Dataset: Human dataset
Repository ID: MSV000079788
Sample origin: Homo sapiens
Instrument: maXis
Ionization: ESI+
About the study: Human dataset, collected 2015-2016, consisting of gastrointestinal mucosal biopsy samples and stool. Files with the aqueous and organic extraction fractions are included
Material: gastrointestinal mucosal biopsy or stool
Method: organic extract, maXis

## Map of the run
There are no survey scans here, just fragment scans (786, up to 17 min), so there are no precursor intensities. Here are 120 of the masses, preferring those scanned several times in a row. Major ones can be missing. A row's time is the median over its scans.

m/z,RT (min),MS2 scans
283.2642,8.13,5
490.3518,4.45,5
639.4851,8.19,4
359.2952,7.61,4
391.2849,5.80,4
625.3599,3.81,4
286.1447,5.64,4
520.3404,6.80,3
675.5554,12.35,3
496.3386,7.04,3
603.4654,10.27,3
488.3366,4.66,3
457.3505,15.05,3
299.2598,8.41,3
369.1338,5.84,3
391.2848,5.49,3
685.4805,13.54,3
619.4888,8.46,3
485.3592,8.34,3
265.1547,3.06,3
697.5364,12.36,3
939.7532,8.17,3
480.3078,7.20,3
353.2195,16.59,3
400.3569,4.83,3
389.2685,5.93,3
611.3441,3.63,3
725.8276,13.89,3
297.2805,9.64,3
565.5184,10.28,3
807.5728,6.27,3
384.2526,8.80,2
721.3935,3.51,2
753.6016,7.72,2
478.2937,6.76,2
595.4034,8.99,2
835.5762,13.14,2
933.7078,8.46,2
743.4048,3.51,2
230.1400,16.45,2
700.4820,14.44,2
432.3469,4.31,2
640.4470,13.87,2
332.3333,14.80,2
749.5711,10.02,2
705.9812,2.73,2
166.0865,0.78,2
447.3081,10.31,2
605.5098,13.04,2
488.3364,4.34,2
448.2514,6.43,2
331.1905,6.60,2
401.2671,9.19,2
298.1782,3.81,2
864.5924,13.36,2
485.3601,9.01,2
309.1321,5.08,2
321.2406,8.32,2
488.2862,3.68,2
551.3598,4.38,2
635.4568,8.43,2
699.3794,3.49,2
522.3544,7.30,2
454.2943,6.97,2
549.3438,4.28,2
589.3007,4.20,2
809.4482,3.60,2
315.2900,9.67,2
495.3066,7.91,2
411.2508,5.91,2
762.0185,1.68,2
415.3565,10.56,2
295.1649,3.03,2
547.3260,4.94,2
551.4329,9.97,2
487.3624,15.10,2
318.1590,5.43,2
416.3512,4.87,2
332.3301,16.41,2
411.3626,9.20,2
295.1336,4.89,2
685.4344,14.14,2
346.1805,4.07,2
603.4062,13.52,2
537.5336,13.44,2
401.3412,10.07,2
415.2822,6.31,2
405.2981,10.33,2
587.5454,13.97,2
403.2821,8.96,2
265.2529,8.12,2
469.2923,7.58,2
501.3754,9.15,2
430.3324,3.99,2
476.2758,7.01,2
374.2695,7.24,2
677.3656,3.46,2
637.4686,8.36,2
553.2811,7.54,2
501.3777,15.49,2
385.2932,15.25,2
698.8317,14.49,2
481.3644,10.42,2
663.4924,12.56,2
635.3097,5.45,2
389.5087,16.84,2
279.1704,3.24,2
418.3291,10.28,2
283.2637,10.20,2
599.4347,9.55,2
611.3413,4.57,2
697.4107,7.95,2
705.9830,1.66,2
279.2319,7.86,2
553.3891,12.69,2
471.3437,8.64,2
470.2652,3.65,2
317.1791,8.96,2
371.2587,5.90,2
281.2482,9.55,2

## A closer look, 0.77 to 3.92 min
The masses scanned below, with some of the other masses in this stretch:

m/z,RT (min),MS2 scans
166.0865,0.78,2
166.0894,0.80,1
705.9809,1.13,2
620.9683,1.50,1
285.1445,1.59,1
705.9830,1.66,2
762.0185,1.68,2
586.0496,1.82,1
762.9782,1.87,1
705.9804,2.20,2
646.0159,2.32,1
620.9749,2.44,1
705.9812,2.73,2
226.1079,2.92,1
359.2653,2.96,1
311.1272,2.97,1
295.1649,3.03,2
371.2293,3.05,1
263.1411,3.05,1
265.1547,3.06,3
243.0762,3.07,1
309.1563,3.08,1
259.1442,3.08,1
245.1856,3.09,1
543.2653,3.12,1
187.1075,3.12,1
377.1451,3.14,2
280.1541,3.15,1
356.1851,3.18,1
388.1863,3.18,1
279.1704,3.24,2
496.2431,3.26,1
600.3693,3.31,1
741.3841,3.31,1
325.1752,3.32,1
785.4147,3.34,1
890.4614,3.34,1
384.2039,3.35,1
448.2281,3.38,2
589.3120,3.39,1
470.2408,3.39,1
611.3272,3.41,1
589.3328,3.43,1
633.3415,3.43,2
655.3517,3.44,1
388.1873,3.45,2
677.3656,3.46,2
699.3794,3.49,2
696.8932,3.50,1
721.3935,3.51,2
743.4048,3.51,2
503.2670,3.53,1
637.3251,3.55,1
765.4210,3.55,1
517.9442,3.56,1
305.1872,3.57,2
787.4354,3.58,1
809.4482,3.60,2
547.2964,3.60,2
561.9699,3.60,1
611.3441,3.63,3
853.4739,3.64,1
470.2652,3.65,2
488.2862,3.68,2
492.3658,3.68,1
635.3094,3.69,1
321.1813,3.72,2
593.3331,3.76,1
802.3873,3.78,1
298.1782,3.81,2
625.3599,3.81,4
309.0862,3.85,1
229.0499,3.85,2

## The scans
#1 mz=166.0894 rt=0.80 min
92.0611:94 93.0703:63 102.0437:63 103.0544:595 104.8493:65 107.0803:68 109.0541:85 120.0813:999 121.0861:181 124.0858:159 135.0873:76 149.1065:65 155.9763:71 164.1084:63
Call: Unknown.

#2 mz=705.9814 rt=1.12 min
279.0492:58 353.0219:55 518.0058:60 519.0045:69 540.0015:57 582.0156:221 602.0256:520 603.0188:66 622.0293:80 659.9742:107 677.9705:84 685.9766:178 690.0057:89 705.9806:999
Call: Mass differences fit HF to 685.9766, CH2O2 to 659.9742.

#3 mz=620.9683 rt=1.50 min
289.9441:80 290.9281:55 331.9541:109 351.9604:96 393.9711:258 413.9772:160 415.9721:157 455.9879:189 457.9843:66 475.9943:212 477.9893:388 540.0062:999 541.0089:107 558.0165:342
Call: Likely inorganic or metal-containing ion. (p = 0.80)

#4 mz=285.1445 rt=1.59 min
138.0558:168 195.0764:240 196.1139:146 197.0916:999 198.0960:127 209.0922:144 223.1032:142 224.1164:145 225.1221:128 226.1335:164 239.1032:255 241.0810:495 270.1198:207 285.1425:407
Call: C13H20N2O5, seen as [M+H]+; assigned to Palythene, CC=CNC1=C(OC)C(=NCC(=O)O)CC(O)(CO)C1. (p = 0.94).
Possible structures for C13H20N2O5 [M+H]+ (probability):
- Palythene, CC=CNC1=C(OC)C(=NCC(=O)O)CC(O)(CO)C1 0.94
- other 0.06
Peak assignments:
- 285.1425 C13H21N2O5+ precursor
- 241.0810 C10H13N2O5+
- 239.1032 C11H15N2O4+
- 225.1221 C11H17N2O3+ from *N=C1CC(O)(CO)CC(NC=CC)=C1OC
- 209.0922 C10H13N2O3+
- 197.0916 C9H13N2O3+
- 195.0764 C9H11N2O3+
- 138.0558 C7H8NO2+

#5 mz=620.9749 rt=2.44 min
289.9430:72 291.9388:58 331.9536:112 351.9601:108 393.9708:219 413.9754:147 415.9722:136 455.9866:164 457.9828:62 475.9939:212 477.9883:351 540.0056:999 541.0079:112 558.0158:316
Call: Likely inorganic or metal-containing ion. (p = 0.80)

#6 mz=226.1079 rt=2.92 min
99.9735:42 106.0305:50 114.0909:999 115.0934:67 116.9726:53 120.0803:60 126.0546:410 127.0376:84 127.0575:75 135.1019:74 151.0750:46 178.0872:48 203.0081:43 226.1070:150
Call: Likely formula C11H15NO4 ([M+H]+, ion C11H16NO4+). (p = 0.76).
Peak assignments:
- 226.1070 C11H16NO4+ precursor
- 178.0872 C10H12NO2+
- 151.0750 C9H11O2+
- 127.0376 C6H7O3+
- 126.0546 C6H8NO2+
- 120.0803 C8H10N+
- 114.0909 C6H12NO+

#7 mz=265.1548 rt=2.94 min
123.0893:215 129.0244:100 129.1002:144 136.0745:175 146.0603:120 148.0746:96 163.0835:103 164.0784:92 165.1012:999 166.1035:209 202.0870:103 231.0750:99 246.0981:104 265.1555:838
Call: Tentative composition C14H21N2O3+. (p = 0.54).
Peak assignments:
- 265.1555 C14H21N2O3+ precursor
- 202.0870 C12H12NO2+
- 165.1012 C9H13N2O+
- 148.0746 C9H10NO+
- 146.0603 C9H8NO+
- 136.0745 C8H10NO+

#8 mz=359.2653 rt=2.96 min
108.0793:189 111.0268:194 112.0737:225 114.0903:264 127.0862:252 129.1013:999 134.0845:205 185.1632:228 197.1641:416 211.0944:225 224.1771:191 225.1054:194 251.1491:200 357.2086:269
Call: Tentative formulas, best first: C17H35N4O4+ 0.10.

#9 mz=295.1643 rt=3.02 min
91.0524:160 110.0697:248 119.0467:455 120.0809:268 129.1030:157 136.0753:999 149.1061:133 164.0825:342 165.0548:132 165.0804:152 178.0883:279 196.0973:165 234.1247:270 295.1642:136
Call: Tentative composition C15H23N2O4+. (p = 0.57). Likely class: Carboxylic acids and derivatives.
Peak assignments:
- 295.1642 C15H23N2O4+ precursor
- 196.0973 C10H14NO3+
- 165.0548 C9H9O3+
- 149.1061 C9H13N2+
- 136.0753 C8H10NO+
- 129.1030 C6H13N2O+
- 120.0809 C8H10N+

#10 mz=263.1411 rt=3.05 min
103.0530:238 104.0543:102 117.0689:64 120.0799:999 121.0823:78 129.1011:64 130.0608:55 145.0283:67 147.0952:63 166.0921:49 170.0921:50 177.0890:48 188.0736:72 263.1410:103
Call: Tentative formulas, best first: C14H19N2O3+ 0.32; C11H23N2O3S+ 0.12.

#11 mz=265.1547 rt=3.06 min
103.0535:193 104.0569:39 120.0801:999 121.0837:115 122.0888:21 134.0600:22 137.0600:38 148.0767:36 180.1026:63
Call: [M+H]+ of C14H20N2O3; probably Phenylalanylvaline, CC(C)C(NC(=O)C(N)Cc1ccccc1)C(=O)O or a near isomer. (p = 0.74).
Peak assignments:
- 180.1026 C10H14NO2+
- 120.0801 C8H10N+
- 103.0535 C8H7+

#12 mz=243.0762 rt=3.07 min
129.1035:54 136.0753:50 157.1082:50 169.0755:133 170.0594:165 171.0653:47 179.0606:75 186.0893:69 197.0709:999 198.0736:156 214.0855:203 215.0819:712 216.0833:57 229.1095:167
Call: Tentative formulas, best first: C13H11N2O3+ 0.91. Top candidate: [M+H]+ of C13H10N2O3. Assuming C13H11N2O3+: peaks explained: 215.0819 C12H11N2O2+, 197.0709 C12H9N2O+, 179.0606 C12H7N2+, 170.0594 C11H8NO+, 169.0755 C11H9N2+. Mass differences fit CO to 215.0819, CH2O2 to 197.0709, C2H2O3 to 169.0755.

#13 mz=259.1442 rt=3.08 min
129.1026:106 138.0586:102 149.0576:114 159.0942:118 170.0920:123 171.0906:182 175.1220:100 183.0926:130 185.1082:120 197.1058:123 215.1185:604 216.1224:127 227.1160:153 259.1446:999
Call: Tentative composition C15H19N2O2+. (p = 0.54).
Peak assignments:
- 259.1446 C15H19N2O2+ precursor
- 227.1160 C14H15N2O+
- 215.1185 C13H15N2O+
- 197.1058 C13H13N2+
- 185.1082 C12H13N2+
- 183.0926 C12H11N2+
- 175.1220 C11H15N2+
- 171.0906 C11H11N2+
- 129.1026 C6H13N2O+

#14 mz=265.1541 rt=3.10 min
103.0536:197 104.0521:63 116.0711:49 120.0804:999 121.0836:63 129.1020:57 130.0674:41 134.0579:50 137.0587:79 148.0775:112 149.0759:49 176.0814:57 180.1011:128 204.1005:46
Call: Likely formula C14H20N2O3 ([M+H]+, ion C14H21N2O3+). (p = 0.89).
Peak assignments:
- 204.1005 C12H14NO2+
- 180.1011 C10H14NO2+
- 137.0587 C8H9O2+
- 129.1020 C6H13N2O+
- 120.0804 C8H10N+
- 116.0711 C5H10NO2+
- 103.0536 C8H7+

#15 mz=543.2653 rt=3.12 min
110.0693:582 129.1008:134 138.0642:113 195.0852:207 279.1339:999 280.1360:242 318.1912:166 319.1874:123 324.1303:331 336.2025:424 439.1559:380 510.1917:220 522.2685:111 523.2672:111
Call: Unassigned.

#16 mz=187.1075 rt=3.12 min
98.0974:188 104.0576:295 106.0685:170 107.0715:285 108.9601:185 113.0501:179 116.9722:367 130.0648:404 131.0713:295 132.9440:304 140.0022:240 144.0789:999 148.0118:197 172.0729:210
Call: Small ions: 98.0974 C6H12N+.

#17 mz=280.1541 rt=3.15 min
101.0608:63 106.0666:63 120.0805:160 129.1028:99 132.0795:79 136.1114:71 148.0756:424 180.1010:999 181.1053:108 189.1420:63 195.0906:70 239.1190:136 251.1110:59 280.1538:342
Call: Tentative composition C15H22NO4+. (p = 0.80).
Peak assignments:
- 280.1538 C15H22NO4+ precursor
- 180.1010 C10H14NO2+
- 148.0756 C9H10NO+
- 136.1114 C9H14N+
- 132.0795 C9H10N+
- 120.0805 C8H10N+
- 101.0608 C5H9O2+

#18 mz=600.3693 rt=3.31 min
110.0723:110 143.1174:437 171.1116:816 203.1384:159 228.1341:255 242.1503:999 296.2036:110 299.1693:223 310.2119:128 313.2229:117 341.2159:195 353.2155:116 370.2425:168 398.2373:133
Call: Likely formula C27H49N7O8 ([M+H]+, ion C27H50N7O8+). (p = 0.89).
Peak assignments:
- 313.2229 C15H29N4O3+
- 310.2119 C16H28N3O3+
- 242.1503 C11H20N3O3+
- 228.1341 C10H18N3O3+
- 203.1384 C9H19N2O3+
- 171.1116 C8H15N2O2+
- 143.1174 C7H15N2O+

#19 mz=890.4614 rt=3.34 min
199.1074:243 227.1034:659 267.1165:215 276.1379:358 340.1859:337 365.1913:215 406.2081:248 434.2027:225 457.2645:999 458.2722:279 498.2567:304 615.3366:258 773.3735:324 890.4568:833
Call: Likely formula C41H63N9O13 ([M+H]+, ion C41H64N9O13+). A better scan would help confirm this. (p = 0.78).
Peak assignments:
- 890.4568 C41H64N9O13+ precursor
- 773.3735 C37H53N6O12+
- 199.1074 C9H15N2O3+

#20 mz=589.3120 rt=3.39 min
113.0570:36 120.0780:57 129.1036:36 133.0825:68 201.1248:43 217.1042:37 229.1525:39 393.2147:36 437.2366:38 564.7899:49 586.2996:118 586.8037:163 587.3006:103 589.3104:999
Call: Unknown.

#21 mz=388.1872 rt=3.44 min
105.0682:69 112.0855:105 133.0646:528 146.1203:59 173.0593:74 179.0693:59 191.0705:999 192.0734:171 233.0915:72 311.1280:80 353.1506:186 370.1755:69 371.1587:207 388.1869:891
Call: Likely formula C20H25N3O5 ([M+H]+, ion C20H26N3O5+). (p = 0.82).
Peak assignments:
- 388.1869 C20H26N3O5+ precursor
- 371.1587 C20H23N2O5+
- 370.1755 C20H24N3O4+
- 353.1506 C20H21N2O4+
- 311.1280 C19H19O4+
- 233.0915 C12H13N2O3+
- 191.0705 C11H11O3+
- 179.0693 C10H11O3+
- 173.0593 C11H9O2+
- 133.0646 C9H9O+
- 112.0855 C5H10N3+
- 105.0682 C8H9+

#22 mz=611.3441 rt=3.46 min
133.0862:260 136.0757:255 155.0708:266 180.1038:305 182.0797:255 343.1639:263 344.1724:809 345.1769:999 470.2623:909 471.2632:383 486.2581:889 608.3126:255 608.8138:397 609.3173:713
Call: Likely formula C33H46N4O7 ([M+H]+, ion C33H47N4O7+). (p = 0.89). Likely class: Tetrapyrroles and derivatives. A better scan would help confirm this.
Possible structures for C33H46N4O7 [M+H]+ (probability):
- CCC1C(C=C2NC(Cc3[nH]c(CC4NC(=O)C(C(C)O)=C4C)c(C)c3CCC(=O)O)=C(CCC(=O)O)C2C)NC(=O)C1C 0.05
- CC=C1C(O)NC(Cc2[nH]c(C=c3[nH]c(=C(O)C4NC(=O)C(C)C4CC)c(C)c3CCC(=O)O)c(CCC(=O)O)c2C)C1C 0.05
- other 0.90
Peak assignments:
- 486.2581 C26H36N3O6+
- 470.2623 C26H36N3O5+
- 343.1639 C19H23N2O4+
- 182.0797 C9H12NO3+
- 155.0708 C8H11O3+
- 136.0757 C8H10NO+

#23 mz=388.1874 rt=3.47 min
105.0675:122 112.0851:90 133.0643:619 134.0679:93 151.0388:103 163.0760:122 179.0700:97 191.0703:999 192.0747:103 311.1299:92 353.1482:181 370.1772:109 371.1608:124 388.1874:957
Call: Likely formula C20H25N3O5 ([M+H]+, ion C20H26N3O5+). (p = 0.82).
Peak assignments:
- 388.1874 C20H26N3O5+ precursor
- 371.1608 C20H23N2O5+
- 370.1772 C20H24N3O4+
- 353.1482 C20H21N2O4+
- 311.1299 C19H19O4+
- 191.0703 C11H11O3+
- 179.0700 C10H11O3+
- 163.0760 C10H11O2+
- 151.0388 C8H7O3+
- 133.0643 C9H9O+

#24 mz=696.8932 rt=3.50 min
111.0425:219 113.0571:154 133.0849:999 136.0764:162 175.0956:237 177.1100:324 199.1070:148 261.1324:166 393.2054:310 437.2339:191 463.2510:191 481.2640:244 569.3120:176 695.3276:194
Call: Small ions: 136.0764 C8H10NO+.

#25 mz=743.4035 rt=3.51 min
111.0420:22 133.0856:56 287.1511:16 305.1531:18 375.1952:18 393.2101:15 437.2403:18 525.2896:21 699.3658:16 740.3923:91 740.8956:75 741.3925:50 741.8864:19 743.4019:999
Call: Unknown.

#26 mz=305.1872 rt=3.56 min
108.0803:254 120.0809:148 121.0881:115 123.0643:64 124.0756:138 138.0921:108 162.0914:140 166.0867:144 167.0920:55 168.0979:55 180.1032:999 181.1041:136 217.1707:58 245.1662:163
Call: Composition C17H25N2O3+; not identified further. A better scan would help confirm this. (p = 0.96).
Peak assignments:
- 245.1662 C15H21N2O+
- 217.1707 C14H21N2+
- 180.1032 C10H14NO2+
- 166.0867 C9H12NO2+
- 162.0914 C10H12NO+
- 138.0921 C8H12NO+
- 124.0756 C7H10NO+
- 120.0809 C8H10N+
- 108.0803 C7H10N+

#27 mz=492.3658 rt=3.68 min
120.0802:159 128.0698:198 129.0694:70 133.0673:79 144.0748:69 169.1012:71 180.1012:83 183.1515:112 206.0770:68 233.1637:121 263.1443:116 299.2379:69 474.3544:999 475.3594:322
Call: Likely formula C29H49NO5 ([M+H]+, ion C29H50NO5+). (p = 0.82). Likely class: Steroids and steroid derivatives. A better scan would help confirm this.
Peak assignments:
- 474.3544 C29H48NO4+
- 299.2379 C21H31O+
- 263.1443 C19H19O+
- 180.1012 C10H14NO2+
- 169.1012 C13H13+
- 129.0694 C10H9+
- 128.0698 C6H10NO2+
- 120.0802 C8H10N+

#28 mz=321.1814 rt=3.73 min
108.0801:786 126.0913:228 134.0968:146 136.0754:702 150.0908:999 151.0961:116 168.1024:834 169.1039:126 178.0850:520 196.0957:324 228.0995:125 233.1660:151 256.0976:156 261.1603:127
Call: Likely formula C17H24N2O4 ([M+H]+, ion C17H25N2O4+). (p = 0.87).
Peak assignments:
- 261.1603 C15H21N2O2+
- 233.1660 C14H21N2O+
- 228.0995 C14H14NO2+
- 196.0957 C10H14NO3+
- 178.0850 C10H12NO2+
- 168.1024 C9H14NO2+
- 150.0908 C9H12NO+
- 136.0754 C8H10NO+
- 134.0968 C9H12N+
- 126.0913 C7H12NO+
- 108.0801 C7H10N+

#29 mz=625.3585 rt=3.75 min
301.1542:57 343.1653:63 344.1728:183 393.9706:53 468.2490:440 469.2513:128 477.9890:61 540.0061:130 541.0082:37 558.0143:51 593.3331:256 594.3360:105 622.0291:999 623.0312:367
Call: Composition C34H49N4O7+; not identified further. A better scan would help confirm this. Much of the strong signal is not assigned to this ion.

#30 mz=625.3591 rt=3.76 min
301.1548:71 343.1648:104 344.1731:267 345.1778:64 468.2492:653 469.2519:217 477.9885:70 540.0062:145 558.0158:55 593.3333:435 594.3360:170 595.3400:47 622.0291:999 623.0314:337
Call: Likely formula C34H48N4O7 ([M+H]+, ion C34H49N4O7+). Much of the strong signal is not assigned to this ion.

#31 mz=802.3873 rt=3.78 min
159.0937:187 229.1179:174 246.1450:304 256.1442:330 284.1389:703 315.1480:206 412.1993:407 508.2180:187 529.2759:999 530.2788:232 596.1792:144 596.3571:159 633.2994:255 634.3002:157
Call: Likely formula C40H51N9O9 ([M+H]+, ion C40H52N9O9+). A better scan would help confirm this. (p = 0.82).
Possible structures for C40H51N9O9 [M+H]+ (probability):
- CC(C)C(NC(=O)C(CCC(N)=O)NC(=O)C(Cc1c[nH]c2ccccc12)NC(=O)C1CCCN1C(=O)C(Cc1c[nH]c2ccccc12)NC(=O)C(N)CO)C(=O)O (in silico) 0.14
- other 0.86
Peak assignments:
- 596.1792 C25H26N9O9+
- 284.1389 C16H18N3O2+
- 256.1442 C15H18N3O+

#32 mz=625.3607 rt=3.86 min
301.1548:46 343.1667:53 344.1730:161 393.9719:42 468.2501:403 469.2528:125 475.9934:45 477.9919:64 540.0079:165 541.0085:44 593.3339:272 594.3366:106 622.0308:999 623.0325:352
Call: Composition C34H49N4O7+; not identified further. A better scan would help confirm this. Much of the strong signal is not assigned to this ion.

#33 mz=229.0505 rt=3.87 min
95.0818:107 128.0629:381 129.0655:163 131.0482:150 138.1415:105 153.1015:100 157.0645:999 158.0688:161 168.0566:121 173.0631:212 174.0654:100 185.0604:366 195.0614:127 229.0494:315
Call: Tentative composition C13H9O4+. (p = 0.73).
Possible structures for C13H8O4 [M+H]+ (probability):
- Urolithin, O=c1oc2cc(O)ccc2c2ccc(O)cc12 0.38
- 4-methylpyrano[2,3-f]chromene-2,10-dione, Cc1cc(=O)oc2c1ccc1occc(=O)c12 0.05
- other 0.57
Peak assignments:
- 229.0494 C13H9O4+ precursor
- 185.0604 C12H9O2+
- 157.0645 C11H9O+
- 131.0482 C9H7O+

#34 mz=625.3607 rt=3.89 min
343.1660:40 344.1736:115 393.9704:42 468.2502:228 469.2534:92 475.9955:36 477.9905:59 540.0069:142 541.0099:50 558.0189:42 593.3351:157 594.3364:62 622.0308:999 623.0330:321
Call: Composition C34H49N4O7+; not identified further. A better scan would help confirm this. Much of the strong signal is not assigned to this ion.

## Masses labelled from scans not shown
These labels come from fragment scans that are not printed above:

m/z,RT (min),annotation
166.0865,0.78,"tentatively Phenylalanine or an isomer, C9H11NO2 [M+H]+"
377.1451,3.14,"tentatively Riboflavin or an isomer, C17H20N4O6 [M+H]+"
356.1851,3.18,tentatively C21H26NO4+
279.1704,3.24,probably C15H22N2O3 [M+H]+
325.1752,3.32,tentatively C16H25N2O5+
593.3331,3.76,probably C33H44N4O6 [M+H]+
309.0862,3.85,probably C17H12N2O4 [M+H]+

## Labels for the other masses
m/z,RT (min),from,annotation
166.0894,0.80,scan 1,unassigned
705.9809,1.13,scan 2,unassigned
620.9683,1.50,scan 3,probably an inorganic or metal-containing ion
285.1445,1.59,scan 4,"Palythene, C13H20N2O5 [M+H]+"
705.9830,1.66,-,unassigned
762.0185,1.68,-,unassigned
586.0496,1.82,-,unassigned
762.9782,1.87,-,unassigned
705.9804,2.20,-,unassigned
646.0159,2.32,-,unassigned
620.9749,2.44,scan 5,probably an inorganic or metal-containing ion
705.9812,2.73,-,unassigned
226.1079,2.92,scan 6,probably C11H15NO4 [M+H]+
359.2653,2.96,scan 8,unassigned
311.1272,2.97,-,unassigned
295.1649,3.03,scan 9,tentatively C15H23N2O4+
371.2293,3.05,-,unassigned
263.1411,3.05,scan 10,unassigned
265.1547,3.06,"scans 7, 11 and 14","likely Phenylalanylvaline or an isomer, C14H20N2O3 [M+H]+"
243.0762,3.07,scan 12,unassigned
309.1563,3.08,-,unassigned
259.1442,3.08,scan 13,tentatively C15H19N2O2+
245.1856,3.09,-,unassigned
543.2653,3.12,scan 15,unassigned
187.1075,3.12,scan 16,unassigned
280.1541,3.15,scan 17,tentatively C15H22NO4+
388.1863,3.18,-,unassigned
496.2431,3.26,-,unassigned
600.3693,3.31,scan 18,probably C27H49N7O8 [M+H]+
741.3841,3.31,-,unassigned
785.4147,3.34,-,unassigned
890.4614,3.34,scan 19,probably C41H63N9O13 [M+H]+
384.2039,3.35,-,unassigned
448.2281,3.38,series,"likely an ethoxylated polymer, in a series 44.026 Da apart in neutral mass"
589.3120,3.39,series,"likely an ethoxylated polymer, in a series 44.026 Da apart in neutral mass"
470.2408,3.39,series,"likely an ethoxylated polymer, in a series 44.026 Da apart in neutral mass"
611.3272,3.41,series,"likely an ethoxylated polymer, in a series 44.026 Da apart in neutral mass"
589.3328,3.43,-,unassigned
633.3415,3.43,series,"likely an ethoxylated polymer, in a series 44.026 Da apart in neutral mass"
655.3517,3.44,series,"likely an ethoxylated polymer, in a series 44.026 Da apart in neutral mass"
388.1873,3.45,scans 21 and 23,probably C20H25N3O5 [M+H]+
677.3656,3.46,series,"likely an ethoxylated polymer, in a series 44.026 Da apart in neutral mass"
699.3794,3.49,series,"likely an ethoxylated polymer, in a series 44.026 Da apart in neutral mass"
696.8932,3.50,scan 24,unassigned
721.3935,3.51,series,"likely an ethoxylated polymer, in a series 44.026 Da apart in neutral mass"
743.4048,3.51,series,"likely an ethoxylated polymer, in a series 44.026 Da apart in neutral mass"
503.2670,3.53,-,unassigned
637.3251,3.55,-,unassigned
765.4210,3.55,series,"likely an ethoxylated polymer, in a series 44.026 Da apart in neutral mass"
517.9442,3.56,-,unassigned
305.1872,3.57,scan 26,probably C17H25N2O3+
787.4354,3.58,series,"likely an ethoxylated polymer, in a series 44.026 Da apart in neutral mass"
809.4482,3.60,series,"likely an ethoxylated polymer, in a series 44.026 Da apart in neutral mass"
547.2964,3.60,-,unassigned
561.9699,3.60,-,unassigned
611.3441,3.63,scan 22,probably C33H46N4O7 [M+H]+
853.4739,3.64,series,"likely an ethoxylated polymer, in a series 44.026 Da apart in neutral mass"
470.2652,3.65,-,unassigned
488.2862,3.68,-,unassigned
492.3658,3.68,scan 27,probably C29H49NO5 [M+H]+
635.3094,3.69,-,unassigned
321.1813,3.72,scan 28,probably C17H24N2O4 [M+H]+
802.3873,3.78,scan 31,probably C40H51N9O9 [M+H]+
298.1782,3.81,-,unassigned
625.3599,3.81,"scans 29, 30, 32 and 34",probably C34H48N4O7 [M+H]+ (the spectrum may be mixed)
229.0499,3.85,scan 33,tentatively C13H9O4+